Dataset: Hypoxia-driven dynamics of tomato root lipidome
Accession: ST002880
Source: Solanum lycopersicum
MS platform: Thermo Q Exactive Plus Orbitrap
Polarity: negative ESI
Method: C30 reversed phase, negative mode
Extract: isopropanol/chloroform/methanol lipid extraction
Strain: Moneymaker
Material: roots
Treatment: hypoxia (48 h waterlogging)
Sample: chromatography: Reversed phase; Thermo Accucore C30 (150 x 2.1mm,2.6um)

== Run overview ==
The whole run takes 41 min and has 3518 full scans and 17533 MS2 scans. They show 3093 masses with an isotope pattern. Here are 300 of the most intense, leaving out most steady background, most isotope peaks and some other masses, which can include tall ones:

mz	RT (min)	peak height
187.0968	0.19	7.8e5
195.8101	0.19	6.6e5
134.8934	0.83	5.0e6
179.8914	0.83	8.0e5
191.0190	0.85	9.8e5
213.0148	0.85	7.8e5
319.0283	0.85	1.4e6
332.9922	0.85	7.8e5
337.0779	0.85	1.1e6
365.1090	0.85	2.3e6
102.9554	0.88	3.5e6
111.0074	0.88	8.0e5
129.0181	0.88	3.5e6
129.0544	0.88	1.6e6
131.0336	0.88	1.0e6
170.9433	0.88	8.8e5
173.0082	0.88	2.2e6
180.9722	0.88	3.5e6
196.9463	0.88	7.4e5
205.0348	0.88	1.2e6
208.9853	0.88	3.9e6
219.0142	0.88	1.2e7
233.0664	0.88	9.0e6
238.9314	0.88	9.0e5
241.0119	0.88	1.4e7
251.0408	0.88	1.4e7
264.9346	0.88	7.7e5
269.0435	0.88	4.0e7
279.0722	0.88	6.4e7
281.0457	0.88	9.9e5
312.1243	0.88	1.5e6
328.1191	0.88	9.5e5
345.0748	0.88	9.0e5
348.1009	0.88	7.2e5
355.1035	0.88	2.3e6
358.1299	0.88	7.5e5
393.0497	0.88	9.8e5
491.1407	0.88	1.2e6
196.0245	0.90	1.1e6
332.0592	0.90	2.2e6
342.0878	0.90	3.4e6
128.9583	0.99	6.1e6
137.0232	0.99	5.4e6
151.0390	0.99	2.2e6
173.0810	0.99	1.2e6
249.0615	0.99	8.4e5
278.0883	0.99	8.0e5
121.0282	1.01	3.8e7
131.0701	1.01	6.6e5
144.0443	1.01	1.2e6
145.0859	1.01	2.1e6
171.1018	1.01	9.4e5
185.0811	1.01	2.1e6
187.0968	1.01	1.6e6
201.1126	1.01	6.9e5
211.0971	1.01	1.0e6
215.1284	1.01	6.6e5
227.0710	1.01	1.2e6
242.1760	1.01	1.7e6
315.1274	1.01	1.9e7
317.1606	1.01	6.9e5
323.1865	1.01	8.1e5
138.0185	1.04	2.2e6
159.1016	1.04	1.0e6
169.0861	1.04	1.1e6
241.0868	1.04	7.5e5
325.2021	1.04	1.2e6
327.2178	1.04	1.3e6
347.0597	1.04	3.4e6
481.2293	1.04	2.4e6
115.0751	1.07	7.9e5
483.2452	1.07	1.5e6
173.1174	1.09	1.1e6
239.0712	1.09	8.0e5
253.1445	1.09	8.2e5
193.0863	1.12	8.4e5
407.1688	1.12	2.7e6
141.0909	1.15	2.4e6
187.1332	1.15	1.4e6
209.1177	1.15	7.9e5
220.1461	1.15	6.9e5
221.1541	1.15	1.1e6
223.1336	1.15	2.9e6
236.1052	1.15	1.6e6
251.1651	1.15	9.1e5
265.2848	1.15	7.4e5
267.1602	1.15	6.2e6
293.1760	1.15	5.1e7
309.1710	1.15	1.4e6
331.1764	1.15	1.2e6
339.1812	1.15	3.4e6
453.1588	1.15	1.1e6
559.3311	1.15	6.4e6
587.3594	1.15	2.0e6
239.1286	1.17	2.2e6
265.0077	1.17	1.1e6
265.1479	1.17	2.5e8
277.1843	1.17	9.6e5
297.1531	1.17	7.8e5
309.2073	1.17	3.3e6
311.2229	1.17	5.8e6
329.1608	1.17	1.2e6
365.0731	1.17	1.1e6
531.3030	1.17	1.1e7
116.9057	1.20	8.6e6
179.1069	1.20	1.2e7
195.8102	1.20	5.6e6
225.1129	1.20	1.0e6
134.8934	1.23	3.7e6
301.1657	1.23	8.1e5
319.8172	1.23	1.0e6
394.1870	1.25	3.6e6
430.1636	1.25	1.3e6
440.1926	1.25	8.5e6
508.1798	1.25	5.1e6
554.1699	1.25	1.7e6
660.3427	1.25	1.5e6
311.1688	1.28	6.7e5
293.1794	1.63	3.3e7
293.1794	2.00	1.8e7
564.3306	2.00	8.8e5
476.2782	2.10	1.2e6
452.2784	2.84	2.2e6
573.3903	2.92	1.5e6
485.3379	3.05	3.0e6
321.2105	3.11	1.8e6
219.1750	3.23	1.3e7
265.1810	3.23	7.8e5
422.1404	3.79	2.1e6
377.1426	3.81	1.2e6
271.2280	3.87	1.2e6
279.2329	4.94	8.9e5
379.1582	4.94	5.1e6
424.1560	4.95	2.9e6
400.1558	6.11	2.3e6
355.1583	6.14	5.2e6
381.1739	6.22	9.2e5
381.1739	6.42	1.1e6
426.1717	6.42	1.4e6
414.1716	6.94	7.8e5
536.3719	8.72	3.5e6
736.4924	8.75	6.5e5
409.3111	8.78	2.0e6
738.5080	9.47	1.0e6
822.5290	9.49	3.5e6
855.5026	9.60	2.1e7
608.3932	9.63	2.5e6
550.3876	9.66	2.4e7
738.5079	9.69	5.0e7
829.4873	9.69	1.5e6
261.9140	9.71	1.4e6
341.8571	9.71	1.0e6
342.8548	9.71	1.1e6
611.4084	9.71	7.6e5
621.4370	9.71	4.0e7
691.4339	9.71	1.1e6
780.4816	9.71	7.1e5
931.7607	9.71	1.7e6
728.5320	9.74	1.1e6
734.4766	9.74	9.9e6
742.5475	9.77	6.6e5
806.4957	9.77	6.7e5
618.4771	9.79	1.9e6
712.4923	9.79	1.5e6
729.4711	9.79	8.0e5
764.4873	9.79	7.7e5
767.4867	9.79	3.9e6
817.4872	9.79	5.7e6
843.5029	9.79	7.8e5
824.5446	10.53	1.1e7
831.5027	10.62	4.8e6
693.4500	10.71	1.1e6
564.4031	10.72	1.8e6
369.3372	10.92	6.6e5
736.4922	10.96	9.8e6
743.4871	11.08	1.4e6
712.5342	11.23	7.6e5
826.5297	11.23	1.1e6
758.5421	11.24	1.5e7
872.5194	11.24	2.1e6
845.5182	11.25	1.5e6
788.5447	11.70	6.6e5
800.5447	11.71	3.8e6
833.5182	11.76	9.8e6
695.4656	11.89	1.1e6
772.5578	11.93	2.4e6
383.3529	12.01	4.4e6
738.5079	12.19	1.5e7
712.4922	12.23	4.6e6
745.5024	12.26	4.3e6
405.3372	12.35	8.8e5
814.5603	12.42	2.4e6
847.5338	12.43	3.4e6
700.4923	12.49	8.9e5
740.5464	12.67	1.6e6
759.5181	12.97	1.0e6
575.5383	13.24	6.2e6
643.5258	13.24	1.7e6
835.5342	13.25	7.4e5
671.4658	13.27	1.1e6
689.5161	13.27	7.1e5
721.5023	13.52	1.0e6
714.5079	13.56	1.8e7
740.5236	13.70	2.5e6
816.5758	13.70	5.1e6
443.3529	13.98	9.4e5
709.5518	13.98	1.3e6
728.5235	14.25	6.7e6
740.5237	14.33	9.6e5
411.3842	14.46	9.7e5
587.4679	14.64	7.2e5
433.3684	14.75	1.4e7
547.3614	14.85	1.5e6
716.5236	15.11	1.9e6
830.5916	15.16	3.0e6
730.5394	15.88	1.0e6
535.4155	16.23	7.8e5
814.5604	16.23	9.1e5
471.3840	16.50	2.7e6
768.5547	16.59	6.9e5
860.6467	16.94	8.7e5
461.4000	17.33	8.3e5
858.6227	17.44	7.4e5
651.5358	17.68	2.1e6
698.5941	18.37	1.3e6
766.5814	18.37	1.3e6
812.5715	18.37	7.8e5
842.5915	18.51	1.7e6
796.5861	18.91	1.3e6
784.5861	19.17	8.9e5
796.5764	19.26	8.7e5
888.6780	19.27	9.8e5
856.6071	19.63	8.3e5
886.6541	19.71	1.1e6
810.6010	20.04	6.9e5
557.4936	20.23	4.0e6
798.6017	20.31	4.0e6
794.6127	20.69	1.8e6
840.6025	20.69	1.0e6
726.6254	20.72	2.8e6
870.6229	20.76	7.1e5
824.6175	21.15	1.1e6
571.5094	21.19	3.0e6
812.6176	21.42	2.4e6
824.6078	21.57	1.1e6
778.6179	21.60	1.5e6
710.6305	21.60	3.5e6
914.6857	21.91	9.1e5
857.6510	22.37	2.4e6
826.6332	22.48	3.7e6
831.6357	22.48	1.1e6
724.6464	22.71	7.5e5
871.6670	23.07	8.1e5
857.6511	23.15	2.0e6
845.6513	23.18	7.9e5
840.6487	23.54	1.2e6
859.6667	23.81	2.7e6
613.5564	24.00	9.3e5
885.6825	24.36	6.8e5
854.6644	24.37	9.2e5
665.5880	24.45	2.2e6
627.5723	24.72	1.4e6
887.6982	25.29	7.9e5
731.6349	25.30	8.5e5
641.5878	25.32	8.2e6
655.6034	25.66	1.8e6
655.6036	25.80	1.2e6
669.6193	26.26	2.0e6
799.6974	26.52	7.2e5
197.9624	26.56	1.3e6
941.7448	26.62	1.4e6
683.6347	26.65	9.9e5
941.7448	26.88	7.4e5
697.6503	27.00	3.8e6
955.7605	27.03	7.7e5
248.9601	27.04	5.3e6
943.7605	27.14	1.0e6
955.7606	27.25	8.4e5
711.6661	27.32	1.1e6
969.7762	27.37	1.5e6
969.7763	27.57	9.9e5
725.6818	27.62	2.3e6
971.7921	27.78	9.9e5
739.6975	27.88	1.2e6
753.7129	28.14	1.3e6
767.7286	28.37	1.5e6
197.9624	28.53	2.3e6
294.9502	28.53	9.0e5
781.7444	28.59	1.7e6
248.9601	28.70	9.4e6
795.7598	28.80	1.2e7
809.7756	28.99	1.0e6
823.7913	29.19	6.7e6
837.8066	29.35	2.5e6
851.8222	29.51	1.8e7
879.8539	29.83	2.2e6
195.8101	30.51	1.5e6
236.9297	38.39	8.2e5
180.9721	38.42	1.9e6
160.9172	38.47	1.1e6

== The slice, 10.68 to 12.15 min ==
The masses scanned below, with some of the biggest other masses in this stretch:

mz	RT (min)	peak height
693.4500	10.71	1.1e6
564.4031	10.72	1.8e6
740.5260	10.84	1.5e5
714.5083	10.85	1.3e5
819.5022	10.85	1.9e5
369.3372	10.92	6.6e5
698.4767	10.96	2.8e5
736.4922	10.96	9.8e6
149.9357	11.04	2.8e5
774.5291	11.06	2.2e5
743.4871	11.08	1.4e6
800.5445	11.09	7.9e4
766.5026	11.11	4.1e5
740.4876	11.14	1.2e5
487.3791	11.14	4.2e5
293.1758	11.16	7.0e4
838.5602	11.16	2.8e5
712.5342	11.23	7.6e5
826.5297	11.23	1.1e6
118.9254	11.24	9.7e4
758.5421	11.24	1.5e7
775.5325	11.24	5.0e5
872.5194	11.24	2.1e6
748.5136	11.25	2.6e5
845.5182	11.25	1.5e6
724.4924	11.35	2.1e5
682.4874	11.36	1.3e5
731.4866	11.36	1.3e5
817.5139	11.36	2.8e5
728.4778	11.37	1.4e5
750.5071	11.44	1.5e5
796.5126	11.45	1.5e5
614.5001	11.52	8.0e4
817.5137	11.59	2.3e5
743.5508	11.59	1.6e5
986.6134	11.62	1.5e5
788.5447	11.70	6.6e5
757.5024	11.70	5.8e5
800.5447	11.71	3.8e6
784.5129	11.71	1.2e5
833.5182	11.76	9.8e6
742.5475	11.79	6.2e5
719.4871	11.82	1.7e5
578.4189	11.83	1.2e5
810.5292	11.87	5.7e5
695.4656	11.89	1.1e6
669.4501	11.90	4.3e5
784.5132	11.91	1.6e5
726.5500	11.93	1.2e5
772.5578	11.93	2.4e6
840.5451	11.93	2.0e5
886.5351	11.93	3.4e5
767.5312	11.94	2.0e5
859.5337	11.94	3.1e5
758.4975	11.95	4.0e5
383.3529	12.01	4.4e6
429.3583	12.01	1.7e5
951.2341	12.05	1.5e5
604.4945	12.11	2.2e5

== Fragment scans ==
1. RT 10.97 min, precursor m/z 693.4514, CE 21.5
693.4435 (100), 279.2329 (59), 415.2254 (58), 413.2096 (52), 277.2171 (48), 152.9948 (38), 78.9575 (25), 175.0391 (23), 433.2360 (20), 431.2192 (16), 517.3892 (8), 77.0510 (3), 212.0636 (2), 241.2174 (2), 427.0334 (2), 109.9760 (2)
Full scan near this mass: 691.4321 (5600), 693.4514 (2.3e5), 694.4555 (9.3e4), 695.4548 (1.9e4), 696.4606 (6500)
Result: [M-H]- of PA 18:2_18:3, C39H67O8P (rule-based lipid annotation).
Assigned peaks:
693.4435: C39H66O8P- precursor
517.3892: C32H53O5- (loss of C7H13O3P)
433.2360: C21H38O7P-
431.2192: C21H36O7P-
415.2254: C21H36O6P-
413.2096: C21H34O6P-
279.2329: C18H31O2-
277.2171: C18H29O2-
175.0391: C10H7O3-
152.9948: C3H6O5P-

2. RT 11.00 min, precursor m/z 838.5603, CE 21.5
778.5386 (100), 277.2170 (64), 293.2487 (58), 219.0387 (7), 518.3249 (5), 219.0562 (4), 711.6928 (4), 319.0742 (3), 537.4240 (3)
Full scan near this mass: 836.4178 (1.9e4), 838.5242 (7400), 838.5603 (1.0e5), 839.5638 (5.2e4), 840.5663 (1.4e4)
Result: The fragments point to phosphatidylcholine: PC 18:3_19:2, C45H80NO8P, [M+HCOO]-.
Assigned peaks:
778.5386: C44H77NO8P- (loss of C2H4O2)
518.3249: C26H49NO7P-
293.2487: C19H33O2-
277.2170: C18H29O2-

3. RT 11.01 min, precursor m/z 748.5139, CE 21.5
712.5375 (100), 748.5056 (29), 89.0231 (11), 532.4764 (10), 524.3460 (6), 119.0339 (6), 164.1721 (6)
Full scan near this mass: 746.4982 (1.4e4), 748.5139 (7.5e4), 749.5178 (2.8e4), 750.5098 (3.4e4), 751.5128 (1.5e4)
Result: C40H75ClNO9-; most likely C40H75NO9 as [M+Cl]-. No structure assigned. Likely class: Sphingolipids.
Assigned peaks:
748.5056: C40H75ClNO9- precursor
712.5375: C40H74NO9- (loss of HCl)
119.0339: C4H7O4-

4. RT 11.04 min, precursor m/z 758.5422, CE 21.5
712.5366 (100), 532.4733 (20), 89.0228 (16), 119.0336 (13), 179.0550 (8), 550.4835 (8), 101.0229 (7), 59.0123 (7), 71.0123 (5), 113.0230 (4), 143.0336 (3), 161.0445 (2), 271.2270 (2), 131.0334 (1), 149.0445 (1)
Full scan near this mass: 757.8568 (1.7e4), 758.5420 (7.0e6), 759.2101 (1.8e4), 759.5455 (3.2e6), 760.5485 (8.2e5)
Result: Elutes with scan 3, and the two masses fit one molecule, C40H75NO9, as [M+Cl]- there and [M+HCOO]- here. The ion is then C41H76NO11-.
Assigned peaks:
712.5366: C40H74NO9- (loss of CH2O2)
550.4835: C34H64NO4-
532.4733: C34H62NO3-
179.0550: C6H11O6-

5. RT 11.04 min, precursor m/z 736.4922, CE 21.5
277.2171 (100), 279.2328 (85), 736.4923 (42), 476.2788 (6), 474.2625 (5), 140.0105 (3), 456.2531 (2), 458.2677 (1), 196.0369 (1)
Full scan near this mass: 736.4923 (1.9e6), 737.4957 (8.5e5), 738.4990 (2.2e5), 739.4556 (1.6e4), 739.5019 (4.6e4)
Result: PE 18:2_18:3, C41H72NO8P, [M-H]-; phosphatidylethanolamine by its class-specific fragments.
Assigned peaks:
736.4923: C41H71NO8P- precursor
476.2788: C23H43NO7P-
474.2625: C23H41NO7P-
279.2328: C18H31O2-
277.2171: C18H29O2-

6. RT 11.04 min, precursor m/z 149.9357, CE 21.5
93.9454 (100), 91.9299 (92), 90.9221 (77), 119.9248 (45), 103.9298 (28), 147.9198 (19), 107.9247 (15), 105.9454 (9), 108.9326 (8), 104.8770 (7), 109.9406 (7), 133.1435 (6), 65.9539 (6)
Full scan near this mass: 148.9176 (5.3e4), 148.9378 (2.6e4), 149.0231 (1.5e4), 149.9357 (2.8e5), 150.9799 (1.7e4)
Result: Likely inorganic or metal-containing ion.

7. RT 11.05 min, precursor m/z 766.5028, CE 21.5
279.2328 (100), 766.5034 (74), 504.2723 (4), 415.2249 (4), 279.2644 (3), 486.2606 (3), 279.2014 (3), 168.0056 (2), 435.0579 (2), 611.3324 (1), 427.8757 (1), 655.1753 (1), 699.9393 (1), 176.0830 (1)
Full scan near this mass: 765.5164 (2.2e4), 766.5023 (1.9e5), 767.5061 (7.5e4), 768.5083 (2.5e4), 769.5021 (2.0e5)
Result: C42H73NO9P-; most likely C42H74NO9P as [M-H]-. No structure assigned. Likely class: Glycerophospholipids.
Assigned peaks:
766.5034: C42H73NO9P- precursor
504.2723: C24H43NO8P-
279.2328: C18H31O2-
Chance of each structure for C42H74NO9P [M-H]-:
CCCCCC=CCC=CCCCCCCCC(=O)OCC(COP(=O)(O)OCCNC=O)OC(=O)CCCCCCCC=CCC=CCCCCC (in silico), p=0.15
something else, p=0.85

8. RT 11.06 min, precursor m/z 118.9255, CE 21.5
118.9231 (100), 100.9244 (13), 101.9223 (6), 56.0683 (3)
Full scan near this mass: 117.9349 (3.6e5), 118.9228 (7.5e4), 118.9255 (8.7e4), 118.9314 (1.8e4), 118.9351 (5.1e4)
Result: Likely inorganic or metal-containing ion. The spectrum may be mixed.

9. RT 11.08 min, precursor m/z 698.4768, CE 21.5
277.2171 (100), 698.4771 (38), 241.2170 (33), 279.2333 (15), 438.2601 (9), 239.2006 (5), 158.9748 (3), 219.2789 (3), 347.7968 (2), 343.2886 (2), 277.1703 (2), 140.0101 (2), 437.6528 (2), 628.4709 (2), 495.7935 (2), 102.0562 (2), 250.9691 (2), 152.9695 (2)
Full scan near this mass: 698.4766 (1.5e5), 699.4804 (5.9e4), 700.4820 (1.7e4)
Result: Best ion formula, uncertain: C38H69NO8P-.
Assigned peaks:
698.4771: C38H69NO8P- precursor
279.2333: C18H31O2-
277.2171: C18H29O2-
241.2170: C15H29O2-
239.2006: C15H27O2-

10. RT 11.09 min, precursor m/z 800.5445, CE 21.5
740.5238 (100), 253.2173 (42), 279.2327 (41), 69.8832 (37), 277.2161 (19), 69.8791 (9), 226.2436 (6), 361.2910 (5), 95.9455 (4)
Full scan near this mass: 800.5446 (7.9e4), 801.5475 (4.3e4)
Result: Fragments are those of a phosphatidylcholine. Mass fits PC 16:1_18:2, C42H78NO8P, as [M+HCOO]-. Double-bond positions are not determined.
Assigned peaks:
740.5238: C41H75NO8P- (loss of C2H4O2)
279.2327: C18H31O2-
277.2161: C18H29O2-
253.2173: C16H29O2-

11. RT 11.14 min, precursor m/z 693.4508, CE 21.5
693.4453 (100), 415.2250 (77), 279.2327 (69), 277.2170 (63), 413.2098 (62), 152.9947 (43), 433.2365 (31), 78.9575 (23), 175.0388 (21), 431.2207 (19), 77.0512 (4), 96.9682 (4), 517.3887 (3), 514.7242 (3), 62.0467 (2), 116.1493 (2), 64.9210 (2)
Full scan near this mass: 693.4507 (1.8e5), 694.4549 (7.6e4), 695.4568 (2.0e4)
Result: [M-H]- of PA 18:2_18:3, C39H67O8P (rule-based lipid annotation).
Assigned peaks:
693.4453: C39H66O8P- precursor
517.3887: C32H53O5- (loss of C7H13O3P)
433.2365: C21H38O7P-
431.2207: C21H36O7P-
415.2250: C21H36O6P-
413.2098: C21H34O6P-
279.2327: C18H31O2-
277.2170: C18H29O2-

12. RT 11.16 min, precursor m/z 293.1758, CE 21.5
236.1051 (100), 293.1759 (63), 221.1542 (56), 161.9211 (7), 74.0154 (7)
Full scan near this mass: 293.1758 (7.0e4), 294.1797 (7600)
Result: The ion is C17H25O4-.
Assigned peaks:
293.1759: C17H25O4- precursor
236.1051: C13H16O4-•
221.1542: C14H21O2- (loss of C3H4O2)

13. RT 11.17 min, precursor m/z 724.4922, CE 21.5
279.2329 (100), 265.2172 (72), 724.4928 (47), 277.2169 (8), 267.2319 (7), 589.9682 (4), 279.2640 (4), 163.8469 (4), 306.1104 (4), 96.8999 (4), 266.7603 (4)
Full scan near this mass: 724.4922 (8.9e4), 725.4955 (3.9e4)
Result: C40H71NO8P-; most likely C40H72NO8P as [M-H]-. No structure assigned. Likely class: Glycerophospholipids.
Assigned peaks:
724.4928: C40H71NO8P- precursor
279.2329: C18H31O2-
277.2169: C18H29O2-
267.2319: C17H31O2-
265.2172: C17H29O2-

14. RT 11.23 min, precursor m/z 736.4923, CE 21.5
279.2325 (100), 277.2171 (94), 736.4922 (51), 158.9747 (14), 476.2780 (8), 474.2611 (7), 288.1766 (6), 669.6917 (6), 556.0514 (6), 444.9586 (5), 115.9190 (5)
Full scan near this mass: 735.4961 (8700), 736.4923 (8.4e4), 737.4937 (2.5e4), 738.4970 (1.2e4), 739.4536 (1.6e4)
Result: C41H71NO8P-; most likely C41H72NO8P as [M-H]-. No structure assigned. Likely class: Glycerophospholipids.
Assigned peaks:
736.4922: C41H71NO8P- precursor
476.2780: C23H43NO7P-
474.2611: C23H41NO7P-
279.2325: C18H31O2-
277.2171: C18H29O2-

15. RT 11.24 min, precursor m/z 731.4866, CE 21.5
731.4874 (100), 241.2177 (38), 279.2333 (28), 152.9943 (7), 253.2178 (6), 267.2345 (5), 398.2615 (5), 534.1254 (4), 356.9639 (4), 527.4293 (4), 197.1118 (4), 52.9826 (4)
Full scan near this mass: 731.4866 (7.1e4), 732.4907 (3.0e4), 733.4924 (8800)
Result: Lipid: PG 15:0_18:2 (C39H73O10P, [M-H]-). Double-bond positions are not determined.
Assigned peaks:
731.4874: C39H72O10P- precursor
398.2615: C29H34O-•
279.2333: C18H31O2-
253.2178: C16H29O2-
241.2177: C15H29O2-

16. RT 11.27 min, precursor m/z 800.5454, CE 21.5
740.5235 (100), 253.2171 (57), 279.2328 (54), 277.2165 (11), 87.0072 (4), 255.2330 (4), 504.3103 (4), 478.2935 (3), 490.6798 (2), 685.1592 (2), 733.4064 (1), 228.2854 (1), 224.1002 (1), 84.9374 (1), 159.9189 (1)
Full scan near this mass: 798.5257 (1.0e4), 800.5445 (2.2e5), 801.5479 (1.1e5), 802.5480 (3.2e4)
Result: phosphatidylcholine; PC 16:1_18:2; C42H78NO8P; [M+HCOO]-.
Assigned peaks:
740.5235: C41H75NO8P- (loss of C2H4O2)
279.2328: C18H31O2-
277.2165: C18H29O2-
253.2171: C16H29O2-

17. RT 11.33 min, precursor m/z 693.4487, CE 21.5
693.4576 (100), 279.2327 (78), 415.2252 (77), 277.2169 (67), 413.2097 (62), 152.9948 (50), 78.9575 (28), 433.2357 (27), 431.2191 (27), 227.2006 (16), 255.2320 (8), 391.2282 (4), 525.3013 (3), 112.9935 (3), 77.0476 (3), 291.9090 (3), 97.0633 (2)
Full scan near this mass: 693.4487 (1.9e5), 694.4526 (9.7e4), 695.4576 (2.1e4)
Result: The fragments point to phosphatidic acid: PA 18:2_18:3, C39H67O8P, [M-H]-.
Assigned peaks:
433.2357: C21H38O7P-
431.2191: C21H36O7P-
415.2252: C21H36O6P-
413.2097: C21H34O6P-
279.2327: C18H31O2-
277.2169: C18H29O2-
255.2320: C16H31O2-
227.2006: C14H27O2-
152.9948: C3H6O5P-

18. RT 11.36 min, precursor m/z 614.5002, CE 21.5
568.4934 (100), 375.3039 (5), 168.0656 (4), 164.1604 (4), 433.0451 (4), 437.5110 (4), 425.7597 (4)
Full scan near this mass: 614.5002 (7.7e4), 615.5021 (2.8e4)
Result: The ion is C35H68NO7-.
Assigned peaks:
568.4934: C34H66NO5- (loss of CH2O2)
168.0656: C8H10NO3-

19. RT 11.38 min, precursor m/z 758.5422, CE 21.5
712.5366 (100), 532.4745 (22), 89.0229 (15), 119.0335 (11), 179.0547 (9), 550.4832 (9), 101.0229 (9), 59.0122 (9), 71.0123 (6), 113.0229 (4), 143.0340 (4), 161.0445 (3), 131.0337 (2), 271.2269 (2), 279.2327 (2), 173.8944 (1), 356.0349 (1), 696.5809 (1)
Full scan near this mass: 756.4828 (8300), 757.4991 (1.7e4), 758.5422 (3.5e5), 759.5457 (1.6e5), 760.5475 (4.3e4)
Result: This mass peaks at the same time as that of scan 3, and together they fit one molecule, C40H75NO9, as [M+Cl]- there and [M+HCOO]- here. The ion is then C41H76NO11-.
Assigned peaks:
712.5366: C40H74NO9- (loss of CH2O2)
550.4832: C34H64NO4-
532.4745: C34H62NO3-

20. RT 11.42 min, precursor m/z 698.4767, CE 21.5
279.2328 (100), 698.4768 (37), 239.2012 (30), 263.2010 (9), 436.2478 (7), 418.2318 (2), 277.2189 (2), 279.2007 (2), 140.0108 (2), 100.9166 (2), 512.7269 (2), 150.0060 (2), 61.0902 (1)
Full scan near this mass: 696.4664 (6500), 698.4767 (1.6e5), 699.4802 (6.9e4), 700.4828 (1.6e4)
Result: Lipid: PE 15:1_18:2 (C38H70NO8P, [M-H]-). Double-bond positions are not determined.
Assigned peaks:
698.4768: C38H69NO8P- precursor
436.2478: C20H39NO7P-
279.2328: C18H31O2-
263.2010: C17H27O2-
239.2012: C15H27O2-

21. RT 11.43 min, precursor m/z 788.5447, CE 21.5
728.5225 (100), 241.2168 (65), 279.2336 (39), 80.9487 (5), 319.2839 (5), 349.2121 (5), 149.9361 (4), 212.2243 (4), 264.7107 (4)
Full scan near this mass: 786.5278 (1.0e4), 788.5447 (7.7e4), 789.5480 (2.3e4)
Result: Level 3: PC 15:0_18:2 | C41H78NO8P | [M+HCOO]-. Double-bond positions are not determined.
Assigned peaks:
728.5225: C40H75NO8P- (loss of C2H4O2)
279.2336: C18H31O2-
241.2168: C15H29O2-

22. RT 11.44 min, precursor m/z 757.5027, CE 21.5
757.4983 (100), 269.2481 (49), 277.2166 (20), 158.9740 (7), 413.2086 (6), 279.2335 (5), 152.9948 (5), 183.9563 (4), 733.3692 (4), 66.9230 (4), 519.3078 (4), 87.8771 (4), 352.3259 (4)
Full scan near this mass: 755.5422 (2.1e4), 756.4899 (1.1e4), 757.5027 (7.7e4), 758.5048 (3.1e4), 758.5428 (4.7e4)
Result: [M-H]- of PG 17:0_18:3, C41H75O10P (rule-based lipid annotation). Chain lengths come from the fragments; sn-positions and double-bond positions are open.
Assigned peaks:
757.4983: C41H74O10P- precursor
519.3078: C26H48O8P-
413.2086: C21H34O6P-
279.2335: C18H31O2-
277.2166: C18H29O2-
269.2481: C17H33O2-
152.9948: C3H6O5P-

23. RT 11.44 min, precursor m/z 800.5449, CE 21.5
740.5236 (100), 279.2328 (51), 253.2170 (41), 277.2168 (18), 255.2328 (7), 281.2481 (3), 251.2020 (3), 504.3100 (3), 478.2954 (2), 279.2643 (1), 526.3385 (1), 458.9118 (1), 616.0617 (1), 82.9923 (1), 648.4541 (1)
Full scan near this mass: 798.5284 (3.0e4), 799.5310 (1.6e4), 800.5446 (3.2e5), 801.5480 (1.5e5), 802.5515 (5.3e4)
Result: PC 16:1_18:2, C42H78NO8P, [M+HCOO]-; phosphatidylcholine by its class-specific fragments.
Assigned peaks:
740.5236: C41H75NO8P- (loss of C2H4O2)
279.2328: C18H31O2-
277.2168: C18H29O2-
255.2328: C16H31O2-
253.2170: C16H29O2-

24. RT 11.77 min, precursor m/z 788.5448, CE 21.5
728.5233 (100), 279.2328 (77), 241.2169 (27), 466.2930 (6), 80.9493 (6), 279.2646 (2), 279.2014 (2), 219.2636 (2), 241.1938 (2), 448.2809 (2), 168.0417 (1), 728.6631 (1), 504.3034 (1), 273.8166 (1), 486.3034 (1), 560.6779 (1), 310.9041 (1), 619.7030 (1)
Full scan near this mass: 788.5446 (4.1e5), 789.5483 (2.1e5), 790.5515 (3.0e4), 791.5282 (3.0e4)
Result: Level 3: PC 15:0_18:2 | C41H78NO8P | [M+HCOO]-. Chain lengths come from the fragments; sn-positions and double-bond positions are open.
Assigned peaks:
728.5233: C40H75NO8P- (loss of C2H4O2)
466.2930: C22H45NO7P-
279.2328: C18H31O2-
241.2169: C15H29O2-

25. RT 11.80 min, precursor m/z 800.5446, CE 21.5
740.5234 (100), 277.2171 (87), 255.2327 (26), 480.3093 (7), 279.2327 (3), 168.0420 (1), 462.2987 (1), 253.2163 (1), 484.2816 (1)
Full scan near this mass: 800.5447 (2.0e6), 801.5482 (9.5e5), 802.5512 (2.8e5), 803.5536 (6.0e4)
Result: Level 3: PC 16:0_18:3 | C42H78NO8P | [M+HCOO]-.
Assigned peaks:
740.5234: C41H75NO8P- (loss of C2H4O2)
480.3093: C23H47NO7P-
277.2171: C18H29O2-
255.2327: C16H31O2-

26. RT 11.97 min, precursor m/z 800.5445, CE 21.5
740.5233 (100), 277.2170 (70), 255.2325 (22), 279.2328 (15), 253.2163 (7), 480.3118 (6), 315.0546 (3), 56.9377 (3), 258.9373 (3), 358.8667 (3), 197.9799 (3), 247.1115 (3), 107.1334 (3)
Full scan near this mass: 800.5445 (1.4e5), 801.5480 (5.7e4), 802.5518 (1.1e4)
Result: Level 3: PC 16:0_18:3 | C42H78NO8P | [M+HCOO]-.
Assigned peaks:
740.5233: C41H75NO8P- (loss of C2H4O2)
279.2328: C18H31O2-
277.2170: C18H29O2-
255.2325: C16H31O2-
253.2163: C16H29O2-

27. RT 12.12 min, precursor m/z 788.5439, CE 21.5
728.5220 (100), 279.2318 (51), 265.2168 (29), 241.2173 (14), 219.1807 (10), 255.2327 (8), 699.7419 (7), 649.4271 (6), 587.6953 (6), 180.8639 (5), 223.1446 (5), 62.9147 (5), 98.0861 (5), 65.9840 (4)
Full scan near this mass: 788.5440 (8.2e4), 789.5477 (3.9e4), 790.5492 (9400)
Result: phosphatidylcholine; PC 33:2; C41H78NO8P; [M+HCOO]-.
Assigned peaks:
728.5220: C40H75NO8P- (loss of C2H4O2)
279.2318: C18H31O2-
265.2168: C17H29O2-
255.2327: C16H31O2-
241.2173: C15H29O2-

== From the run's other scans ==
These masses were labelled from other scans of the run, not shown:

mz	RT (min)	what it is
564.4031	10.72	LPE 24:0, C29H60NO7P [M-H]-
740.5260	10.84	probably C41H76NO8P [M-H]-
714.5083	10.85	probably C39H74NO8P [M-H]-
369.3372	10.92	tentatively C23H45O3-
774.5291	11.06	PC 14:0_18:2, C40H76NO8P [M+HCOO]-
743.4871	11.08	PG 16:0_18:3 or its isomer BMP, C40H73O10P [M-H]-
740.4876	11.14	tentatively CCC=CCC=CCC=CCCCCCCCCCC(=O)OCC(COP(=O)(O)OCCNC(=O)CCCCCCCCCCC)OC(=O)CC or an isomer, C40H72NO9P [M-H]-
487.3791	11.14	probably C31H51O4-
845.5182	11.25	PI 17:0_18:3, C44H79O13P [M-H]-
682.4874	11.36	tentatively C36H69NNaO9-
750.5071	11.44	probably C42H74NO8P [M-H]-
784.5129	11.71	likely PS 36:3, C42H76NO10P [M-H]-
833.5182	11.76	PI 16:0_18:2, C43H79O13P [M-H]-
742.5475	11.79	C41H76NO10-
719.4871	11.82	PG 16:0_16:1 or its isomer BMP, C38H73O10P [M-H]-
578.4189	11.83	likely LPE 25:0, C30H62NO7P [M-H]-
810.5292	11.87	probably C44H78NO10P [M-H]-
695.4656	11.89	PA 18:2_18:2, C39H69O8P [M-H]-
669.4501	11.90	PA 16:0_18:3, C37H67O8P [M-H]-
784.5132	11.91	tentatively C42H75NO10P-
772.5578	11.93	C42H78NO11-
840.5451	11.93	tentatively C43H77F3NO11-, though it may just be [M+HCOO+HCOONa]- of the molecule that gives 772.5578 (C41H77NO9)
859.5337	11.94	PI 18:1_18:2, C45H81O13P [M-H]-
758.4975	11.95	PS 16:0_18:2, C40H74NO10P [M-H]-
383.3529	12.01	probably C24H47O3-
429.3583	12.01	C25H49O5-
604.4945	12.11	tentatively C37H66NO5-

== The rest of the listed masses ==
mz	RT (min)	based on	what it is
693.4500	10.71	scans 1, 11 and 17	PA 18:2_18:3, C39H67O8P [M-H]-
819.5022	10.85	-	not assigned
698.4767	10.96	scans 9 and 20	PE 15:1_18:2, C38H70NO8P [M-H]-
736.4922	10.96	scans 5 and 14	PE 18:2_18:3, C41H72NO8P [M-H]-
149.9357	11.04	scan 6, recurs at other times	probably an inorganic or metal-containing ion (perhaps background, or a peak's tail)
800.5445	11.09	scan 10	PC 16:1_18:2, C42H78NO8P [M+HCOO]-
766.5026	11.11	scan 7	probably C42H74NO9P [M-H]-
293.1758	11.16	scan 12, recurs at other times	C17H25O4- (perhaps background, or a peak's tail)
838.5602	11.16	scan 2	PC 18:3_19:2, C45H80NO8P [M+HCOO]-
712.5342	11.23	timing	probably [M-H]- of the molecule that gives 748.5136 (C40H75NO9)
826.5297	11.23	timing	probably [M+CF3COO]- of the molecule that gives 748.5136 (C40H75NO9)
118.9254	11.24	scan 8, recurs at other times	probably an inorganic or metal-containing ion (perhaps background, or a peak's tail)
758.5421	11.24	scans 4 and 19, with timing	probably [M+HCOO]- of the molecule that gives 748.5136 (C40H75NO9)
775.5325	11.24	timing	probably [M+NO3]- of the molecule that gives 748.5136 (C40H75NO9)
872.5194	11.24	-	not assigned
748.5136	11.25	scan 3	probably C40H75NO9 [M+Cl]-
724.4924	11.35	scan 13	probably C40H72NO8P [M-H]-
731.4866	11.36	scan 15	PG 15:0_18:2 or its isomer BMP, C39H73O10P [M-H]-
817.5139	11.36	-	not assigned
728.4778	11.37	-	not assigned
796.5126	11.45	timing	probably [M+HCOO]- of the molecule that gives 750.5071 (C42H74NO8P)
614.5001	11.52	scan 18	C35H68NO7-
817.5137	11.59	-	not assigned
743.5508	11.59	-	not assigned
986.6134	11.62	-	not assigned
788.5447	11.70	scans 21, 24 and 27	PC 15:0_18:2, C41H78NO8P [M+HCOO]-
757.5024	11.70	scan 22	PG 17:0_18:3 or its isomer BMP, C41H75O10P [M-H]-
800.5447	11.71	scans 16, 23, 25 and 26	PC 16:1_18:2, C42H78NO8P [M+HCOO]-
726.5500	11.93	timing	probably [M-H]- of the molecule that gives 772.5578 (C41H77NO9)
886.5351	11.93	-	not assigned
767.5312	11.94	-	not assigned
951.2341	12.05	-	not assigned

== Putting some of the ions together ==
- At 11.25 min, 5 masses probably come from one molecule, C40H75NO9: 748.5136 [M+Cl]-, 712.5342 [M-H]-, 758.5421 [M+HCOO]-, 775.5325 [M+NO3]- and 826.5297 [M+CF3COO]-.
- At 11.44 min, 2 masses probably come from one molecule, C42H74NO8P: 750.5071 [M-H]- and 796.5126 [M+HCOO]-.
- At 11.93 min, 2 masses probably come from one molecule, C41H77NO9: 772.5578 [M+HCOO]- and 726.5500 [M-H]-.